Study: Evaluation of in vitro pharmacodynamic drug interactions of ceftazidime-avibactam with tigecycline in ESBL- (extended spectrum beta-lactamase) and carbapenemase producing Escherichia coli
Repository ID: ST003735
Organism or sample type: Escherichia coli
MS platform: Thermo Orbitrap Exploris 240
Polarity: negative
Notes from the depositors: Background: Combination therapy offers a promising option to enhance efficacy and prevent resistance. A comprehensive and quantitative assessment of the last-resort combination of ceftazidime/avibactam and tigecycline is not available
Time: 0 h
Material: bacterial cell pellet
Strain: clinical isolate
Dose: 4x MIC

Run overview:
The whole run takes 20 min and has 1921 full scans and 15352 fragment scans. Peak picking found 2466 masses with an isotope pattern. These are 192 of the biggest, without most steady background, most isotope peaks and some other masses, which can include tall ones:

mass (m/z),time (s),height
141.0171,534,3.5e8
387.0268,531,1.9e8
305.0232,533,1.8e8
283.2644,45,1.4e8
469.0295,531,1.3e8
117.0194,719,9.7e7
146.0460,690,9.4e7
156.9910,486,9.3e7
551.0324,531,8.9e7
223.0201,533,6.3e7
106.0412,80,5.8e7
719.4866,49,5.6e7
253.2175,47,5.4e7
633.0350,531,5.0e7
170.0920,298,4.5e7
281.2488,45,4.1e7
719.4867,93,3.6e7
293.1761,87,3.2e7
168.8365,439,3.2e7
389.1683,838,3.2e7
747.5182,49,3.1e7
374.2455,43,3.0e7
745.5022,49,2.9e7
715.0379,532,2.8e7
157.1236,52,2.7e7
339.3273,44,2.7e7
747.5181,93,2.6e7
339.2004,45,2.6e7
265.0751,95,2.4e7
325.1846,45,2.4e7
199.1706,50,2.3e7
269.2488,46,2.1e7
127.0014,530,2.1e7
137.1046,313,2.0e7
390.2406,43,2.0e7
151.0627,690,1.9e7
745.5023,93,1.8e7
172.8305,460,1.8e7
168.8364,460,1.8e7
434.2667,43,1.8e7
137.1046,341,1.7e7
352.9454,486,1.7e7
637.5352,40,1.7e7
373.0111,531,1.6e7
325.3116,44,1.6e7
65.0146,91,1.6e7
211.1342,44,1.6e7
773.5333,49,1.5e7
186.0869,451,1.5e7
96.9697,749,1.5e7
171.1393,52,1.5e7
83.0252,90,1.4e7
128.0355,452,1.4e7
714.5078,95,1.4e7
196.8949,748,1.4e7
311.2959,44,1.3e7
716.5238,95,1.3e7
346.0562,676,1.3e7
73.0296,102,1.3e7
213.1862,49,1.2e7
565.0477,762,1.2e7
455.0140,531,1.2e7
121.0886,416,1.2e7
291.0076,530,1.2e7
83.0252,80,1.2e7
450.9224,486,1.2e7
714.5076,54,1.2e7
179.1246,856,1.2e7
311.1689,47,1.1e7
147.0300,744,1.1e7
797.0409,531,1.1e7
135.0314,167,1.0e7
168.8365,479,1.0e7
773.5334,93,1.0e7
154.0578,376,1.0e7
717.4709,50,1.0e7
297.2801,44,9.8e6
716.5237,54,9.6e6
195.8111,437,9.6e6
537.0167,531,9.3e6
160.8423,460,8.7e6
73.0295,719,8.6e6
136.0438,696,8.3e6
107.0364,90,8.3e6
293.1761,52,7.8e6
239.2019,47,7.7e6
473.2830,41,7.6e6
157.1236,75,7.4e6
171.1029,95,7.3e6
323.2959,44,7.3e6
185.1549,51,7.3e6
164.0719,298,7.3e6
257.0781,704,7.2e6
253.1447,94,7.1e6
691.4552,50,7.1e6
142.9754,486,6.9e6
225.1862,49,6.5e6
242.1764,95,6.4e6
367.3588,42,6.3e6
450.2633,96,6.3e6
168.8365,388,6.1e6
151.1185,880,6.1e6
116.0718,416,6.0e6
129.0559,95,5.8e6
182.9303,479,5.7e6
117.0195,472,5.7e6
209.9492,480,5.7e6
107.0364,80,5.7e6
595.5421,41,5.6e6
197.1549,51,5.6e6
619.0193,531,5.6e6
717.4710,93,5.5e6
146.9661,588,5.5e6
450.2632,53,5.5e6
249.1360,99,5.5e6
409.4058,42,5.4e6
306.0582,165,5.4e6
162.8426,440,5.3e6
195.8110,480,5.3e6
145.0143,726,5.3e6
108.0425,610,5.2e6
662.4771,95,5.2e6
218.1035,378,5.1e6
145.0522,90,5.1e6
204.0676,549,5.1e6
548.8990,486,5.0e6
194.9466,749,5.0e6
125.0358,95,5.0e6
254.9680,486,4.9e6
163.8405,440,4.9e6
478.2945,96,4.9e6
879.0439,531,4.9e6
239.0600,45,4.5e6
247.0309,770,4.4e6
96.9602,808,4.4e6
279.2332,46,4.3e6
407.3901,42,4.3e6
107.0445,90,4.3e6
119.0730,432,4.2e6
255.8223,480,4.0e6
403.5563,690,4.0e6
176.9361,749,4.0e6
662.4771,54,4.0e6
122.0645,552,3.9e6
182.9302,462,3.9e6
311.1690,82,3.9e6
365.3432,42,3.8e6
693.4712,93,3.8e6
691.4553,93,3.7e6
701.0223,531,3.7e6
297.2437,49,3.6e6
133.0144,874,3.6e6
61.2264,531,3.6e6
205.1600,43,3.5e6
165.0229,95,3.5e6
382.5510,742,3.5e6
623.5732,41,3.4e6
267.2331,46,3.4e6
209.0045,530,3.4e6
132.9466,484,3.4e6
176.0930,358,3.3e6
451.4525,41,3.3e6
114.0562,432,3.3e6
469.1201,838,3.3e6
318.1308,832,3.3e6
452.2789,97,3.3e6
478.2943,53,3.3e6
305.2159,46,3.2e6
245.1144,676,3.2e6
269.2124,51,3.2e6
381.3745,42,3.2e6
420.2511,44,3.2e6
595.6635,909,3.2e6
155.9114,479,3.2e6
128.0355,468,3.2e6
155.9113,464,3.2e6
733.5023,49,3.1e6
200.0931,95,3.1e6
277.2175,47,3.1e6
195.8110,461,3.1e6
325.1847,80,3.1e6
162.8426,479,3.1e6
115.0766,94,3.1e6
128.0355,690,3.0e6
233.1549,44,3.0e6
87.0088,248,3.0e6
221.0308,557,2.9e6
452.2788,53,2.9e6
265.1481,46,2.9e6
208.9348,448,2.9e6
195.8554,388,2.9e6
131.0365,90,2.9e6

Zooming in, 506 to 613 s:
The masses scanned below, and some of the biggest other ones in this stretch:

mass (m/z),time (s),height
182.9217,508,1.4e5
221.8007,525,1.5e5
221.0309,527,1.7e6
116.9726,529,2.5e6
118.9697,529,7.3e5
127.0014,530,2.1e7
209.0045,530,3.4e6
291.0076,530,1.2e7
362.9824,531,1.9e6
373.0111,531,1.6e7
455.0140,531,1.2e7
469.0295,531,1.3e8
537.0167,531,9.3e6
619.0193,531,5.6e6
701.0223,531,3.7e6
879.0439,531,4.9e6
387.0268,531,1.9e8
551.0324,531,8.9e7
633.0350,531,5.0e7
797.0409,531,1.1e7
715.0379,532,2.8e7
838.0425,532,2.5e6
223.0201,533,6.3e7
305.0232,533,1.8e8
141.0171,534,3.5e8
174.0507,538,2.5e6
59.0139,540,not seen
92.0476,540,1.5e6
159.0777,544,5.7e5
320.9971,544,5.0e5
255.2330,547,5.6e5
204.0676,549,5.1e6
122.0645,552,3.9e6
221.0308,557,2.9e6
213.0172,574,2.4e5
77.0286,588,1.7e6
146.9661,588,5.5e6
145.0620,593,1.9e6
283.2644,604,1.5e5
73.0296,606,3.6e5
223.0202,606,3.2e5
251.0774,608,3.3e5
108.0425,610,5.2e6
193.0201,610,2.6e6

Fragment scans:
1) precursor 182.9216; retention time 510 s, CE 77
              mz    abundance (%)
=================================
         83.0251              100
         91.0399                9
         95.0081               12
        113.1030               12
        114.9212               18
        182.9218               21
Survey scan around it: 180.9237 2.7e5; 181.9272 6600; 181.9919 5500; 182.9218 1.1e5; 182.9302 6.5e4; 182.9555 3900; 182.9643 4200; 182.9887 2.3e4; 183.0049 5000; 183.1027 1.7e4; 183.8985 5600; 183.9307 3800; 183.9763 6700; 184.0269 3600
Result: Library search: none. Formula: undetermined. The spectrum may be mixed.

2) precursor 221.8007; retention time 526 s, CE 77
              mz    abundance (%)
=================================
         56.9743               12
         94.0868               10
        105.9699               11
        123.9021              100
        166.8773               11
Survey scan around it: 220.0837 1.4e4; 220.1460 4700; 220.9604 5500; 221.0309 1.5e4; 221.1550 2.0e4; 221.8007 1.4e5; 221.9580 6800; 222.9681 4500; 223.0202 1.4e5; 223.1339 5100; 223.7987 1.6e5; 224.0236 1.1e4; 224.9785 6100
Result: Reads as inorganic or metal-containing ion.

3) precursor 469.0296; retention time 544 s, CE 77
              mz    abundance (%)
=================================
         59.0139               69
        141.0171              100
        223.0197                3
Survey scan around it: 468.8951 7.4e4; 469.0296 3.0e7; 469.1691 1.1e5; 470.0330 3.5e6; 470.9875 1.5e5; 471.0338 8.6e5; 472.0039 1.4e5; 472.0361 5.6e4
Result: Probably not a sample metabolite as such: salt cluster ion, C12H18O12Na5-.

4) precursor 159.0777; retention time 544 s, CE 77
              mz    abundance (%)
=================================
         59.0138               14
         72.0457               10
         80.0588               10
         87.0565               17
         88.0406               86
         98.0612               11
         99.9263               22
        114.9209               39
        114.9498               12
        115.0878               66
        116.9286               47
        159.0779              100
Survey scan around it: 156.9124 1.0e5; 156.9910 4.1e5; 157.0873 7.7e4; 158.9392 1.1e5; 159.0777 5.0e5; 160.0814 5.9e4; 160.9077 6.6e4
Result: [M-H]- of C6H12N2O3; probably alanyl-L-alanine, CC(N)C(=O)NC(C)C(=O)O or a near isomer.

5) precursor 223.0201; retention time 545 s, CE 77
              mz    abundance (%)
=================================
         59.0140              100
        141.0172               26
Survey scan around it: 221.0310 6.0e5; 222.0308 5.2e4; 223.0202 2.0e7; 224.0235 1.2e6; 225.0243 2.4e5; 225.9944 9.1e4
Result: Probably not a sample metabolite as such: salt cluster ion, C6H9O6Na2-.

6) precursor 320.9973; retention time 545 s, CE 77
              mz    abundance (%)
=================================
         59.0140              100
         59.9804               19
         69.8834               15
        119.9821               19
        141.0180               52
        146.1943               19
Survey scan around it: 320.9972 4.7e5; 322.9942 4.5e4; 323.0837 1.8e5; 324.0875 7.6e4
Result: Probably not a sample metabolite as such: salt cluster ion, C8H12O8Na2K-.

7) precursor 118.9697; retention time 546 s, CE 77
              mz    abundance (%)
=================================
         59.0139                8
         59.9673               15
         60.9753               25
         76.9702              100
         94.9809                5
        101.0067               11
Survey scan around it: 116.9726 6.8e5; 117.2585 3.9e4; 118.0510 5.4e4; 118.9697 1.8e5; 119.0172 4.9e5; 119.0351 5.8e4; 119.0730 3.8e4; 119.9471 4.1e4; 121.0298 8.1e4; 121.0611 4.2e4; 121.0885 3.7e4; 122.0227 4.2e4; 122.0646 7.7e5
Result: Reads as inorganic or metal-containing ion. The spectrum may be mixed.

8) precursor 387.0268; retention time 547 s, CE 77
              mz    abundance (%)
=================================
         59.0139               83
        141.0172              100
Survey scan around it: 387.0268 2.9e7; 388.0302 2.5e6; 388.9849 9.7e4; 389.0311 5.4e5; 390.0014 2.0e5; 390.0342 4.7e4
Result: Probably not a sample metabolite as such: salt cluster ion, C10H15O10Na4-.

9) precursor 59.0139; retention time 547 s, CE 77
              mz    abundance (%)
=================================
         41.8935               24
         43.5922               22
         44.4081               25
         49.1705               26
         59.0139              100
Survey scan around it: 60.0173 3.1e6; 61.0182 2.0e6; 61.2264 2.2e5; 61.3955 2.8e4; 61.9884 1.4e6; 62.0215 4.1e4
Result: The ion is C2H3O2-. A better scan would help confirm this.

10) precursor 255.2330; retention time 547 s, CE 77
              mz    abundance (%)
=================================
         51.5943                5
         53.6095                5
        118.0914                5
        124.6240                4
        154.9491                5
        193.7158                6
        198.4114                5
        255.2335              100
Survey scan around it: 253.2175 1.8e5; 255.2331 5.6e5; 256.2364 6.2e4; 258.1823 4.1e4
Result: The ion is C16H31O2-. A better scan would help confirm this.

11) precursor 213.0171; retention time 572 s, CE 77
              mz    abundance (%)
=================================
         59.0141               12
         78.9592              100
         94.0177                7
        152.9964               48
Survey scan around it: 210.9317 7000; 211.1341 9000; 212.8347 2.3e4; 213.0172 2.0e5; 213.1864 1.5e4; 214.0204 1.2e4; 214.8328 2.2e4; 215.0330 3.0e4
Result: The ion is C5H10O7P-. Class: Glycerophospholipids.

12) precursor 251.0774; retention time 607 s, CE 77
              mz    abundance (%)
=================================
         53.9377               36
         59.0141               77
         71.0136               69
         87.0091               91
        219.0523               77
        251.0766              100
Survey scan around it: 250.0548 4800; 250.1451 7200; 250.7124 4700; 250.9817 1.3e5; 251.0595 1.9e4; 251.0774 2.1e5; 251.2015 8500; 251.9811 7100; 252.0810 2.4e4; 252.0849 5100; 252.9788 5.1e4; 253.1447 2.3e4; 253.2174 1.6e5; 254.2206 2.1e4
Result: Ion C9H15O8-, likely [M-H]- of C9H16O8; structure open.
Structure candidates for C9H16O8 [M-H]-, most likely first: 0.26 O=C(O)C1OC(C(O)C(O)CO)CC(O)C1O; 0.09 COC1(C(=O)O)CC(O)C(O)C(C(O)CO)O1; 0.07 O=C(O)C1(O)CC(O)CC(C(O)C(O)CO)O1; 0.58 not listed

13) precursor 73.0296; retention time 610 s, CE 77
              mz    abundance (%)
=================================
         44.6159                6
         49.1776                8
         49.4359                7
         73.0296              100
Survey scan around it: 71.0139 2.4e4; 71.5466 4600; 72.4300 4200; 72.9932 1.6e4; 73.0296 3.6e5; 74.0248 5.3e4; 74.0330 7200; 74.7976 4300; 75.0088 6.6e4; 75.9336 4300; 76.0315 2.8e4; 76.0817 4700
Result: Best ion formula, uncertain: C3H5O2-. A better scan would help confirm this.

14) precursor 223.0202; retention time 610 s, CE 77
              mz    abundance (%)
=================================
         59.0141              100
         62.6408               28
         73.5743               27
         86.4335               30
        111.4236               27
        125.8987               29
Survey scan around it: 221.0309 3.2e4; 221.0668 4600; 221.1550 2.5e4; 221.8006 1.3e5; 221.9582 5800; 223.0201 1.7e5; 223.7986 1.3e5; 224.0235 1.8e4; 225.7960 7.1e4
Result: Probably not a sample metabolite as such: salt cluster ion, C6H9O6Na2-. A better scan would help confirm this.

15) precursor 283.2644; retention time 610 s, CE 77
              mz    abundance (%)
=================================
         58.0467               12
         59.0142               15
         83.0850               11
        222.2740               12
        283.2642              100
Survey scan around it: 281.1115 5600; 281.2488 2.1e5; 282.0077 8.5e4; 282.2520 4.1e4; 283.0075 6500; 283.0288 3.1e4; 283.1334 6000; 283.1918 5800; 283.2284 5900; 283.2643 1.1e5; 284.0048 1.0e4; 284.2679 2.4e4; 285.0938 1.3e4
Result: Ion C18H35O2-, likely [M-H]- of C18H36O2; structure open.

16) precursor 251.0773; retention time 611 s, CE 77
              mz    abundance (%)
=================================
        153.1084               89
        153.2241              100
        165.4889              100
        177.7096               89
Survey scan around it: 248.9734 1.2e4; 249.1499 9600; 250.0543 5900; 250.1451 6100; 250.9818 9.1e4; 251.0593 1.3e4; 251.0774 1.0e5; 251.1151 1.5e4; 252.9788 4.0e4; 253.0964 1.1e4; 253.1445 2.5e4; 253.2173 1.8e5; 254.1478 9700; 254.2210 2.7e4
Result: The ion is C9H15O8-. A better scan would help confirm this. Much of the strong signal is not assigned to this ion. The spectrum may be mixed.

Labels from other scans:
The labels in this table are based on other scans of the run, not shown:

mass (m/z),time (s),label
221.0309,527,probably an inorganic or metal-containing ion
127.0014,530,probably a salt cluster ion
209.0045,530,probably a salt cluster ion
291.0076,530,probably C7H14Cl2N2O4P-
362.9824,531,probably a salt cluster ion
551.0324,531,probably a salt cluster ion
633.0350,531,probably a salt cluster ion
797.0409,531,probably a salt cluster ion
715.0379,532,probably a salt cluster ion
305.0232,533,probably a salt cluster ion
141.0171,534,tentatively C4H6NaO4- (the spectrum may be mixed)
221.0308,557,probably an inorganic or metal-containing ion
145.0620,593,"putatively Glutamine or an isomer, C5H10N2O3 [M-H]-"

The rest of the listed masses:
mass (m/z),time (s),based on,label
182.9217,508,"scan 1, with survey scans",probably an isotope peak of 180.9238
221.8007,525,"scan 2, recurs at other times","probably an inorganic or metal-containing ion (perhaps background, or a peak's tail)"
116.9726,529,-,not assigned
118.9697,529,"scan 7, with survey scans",probably an isotope peak of 116.9726
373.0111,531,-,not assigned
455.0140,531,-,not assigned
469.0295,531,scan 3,probably a salt cluster ion
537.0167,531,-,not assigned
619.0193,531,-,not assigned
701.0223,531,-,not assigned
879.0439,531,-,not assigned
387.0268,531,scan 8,probably a salt cluster ion
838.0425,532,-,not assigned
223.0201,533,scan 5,probably a salt cluster ion
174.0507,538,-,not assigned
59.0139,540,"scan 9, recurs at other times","probably C2H3O2- (not in the survey scan, so doubtful) (perhaps background, or a peak's tail)"
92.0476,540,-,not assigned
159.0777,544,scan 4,"likely alanyl-L-alanine or an isomer, C6H12N2O3 [M-H]-"
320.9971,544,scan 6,probably a salt cluster ion
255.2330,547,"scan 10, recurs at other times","probably C16H31O2- (perhaps background, or a peak's tail)"
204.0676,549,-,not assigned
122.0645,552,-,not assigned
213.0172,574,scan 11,C5H10O7P-
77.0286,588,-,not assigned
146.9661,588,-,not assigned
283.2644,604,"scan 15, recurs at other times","probably C18H36O2 [M-H]- (perhaps background, or a peak's tail)"
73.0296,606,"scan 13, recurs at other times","tentatively C3H5O2- (perhaps background, or a peak's tail)"
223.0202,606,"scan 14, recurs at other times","probably a salt cluster ion (perhaps background, or a peak's tail)"
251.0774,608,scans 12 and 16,probably C9H16O8 [M-H]-
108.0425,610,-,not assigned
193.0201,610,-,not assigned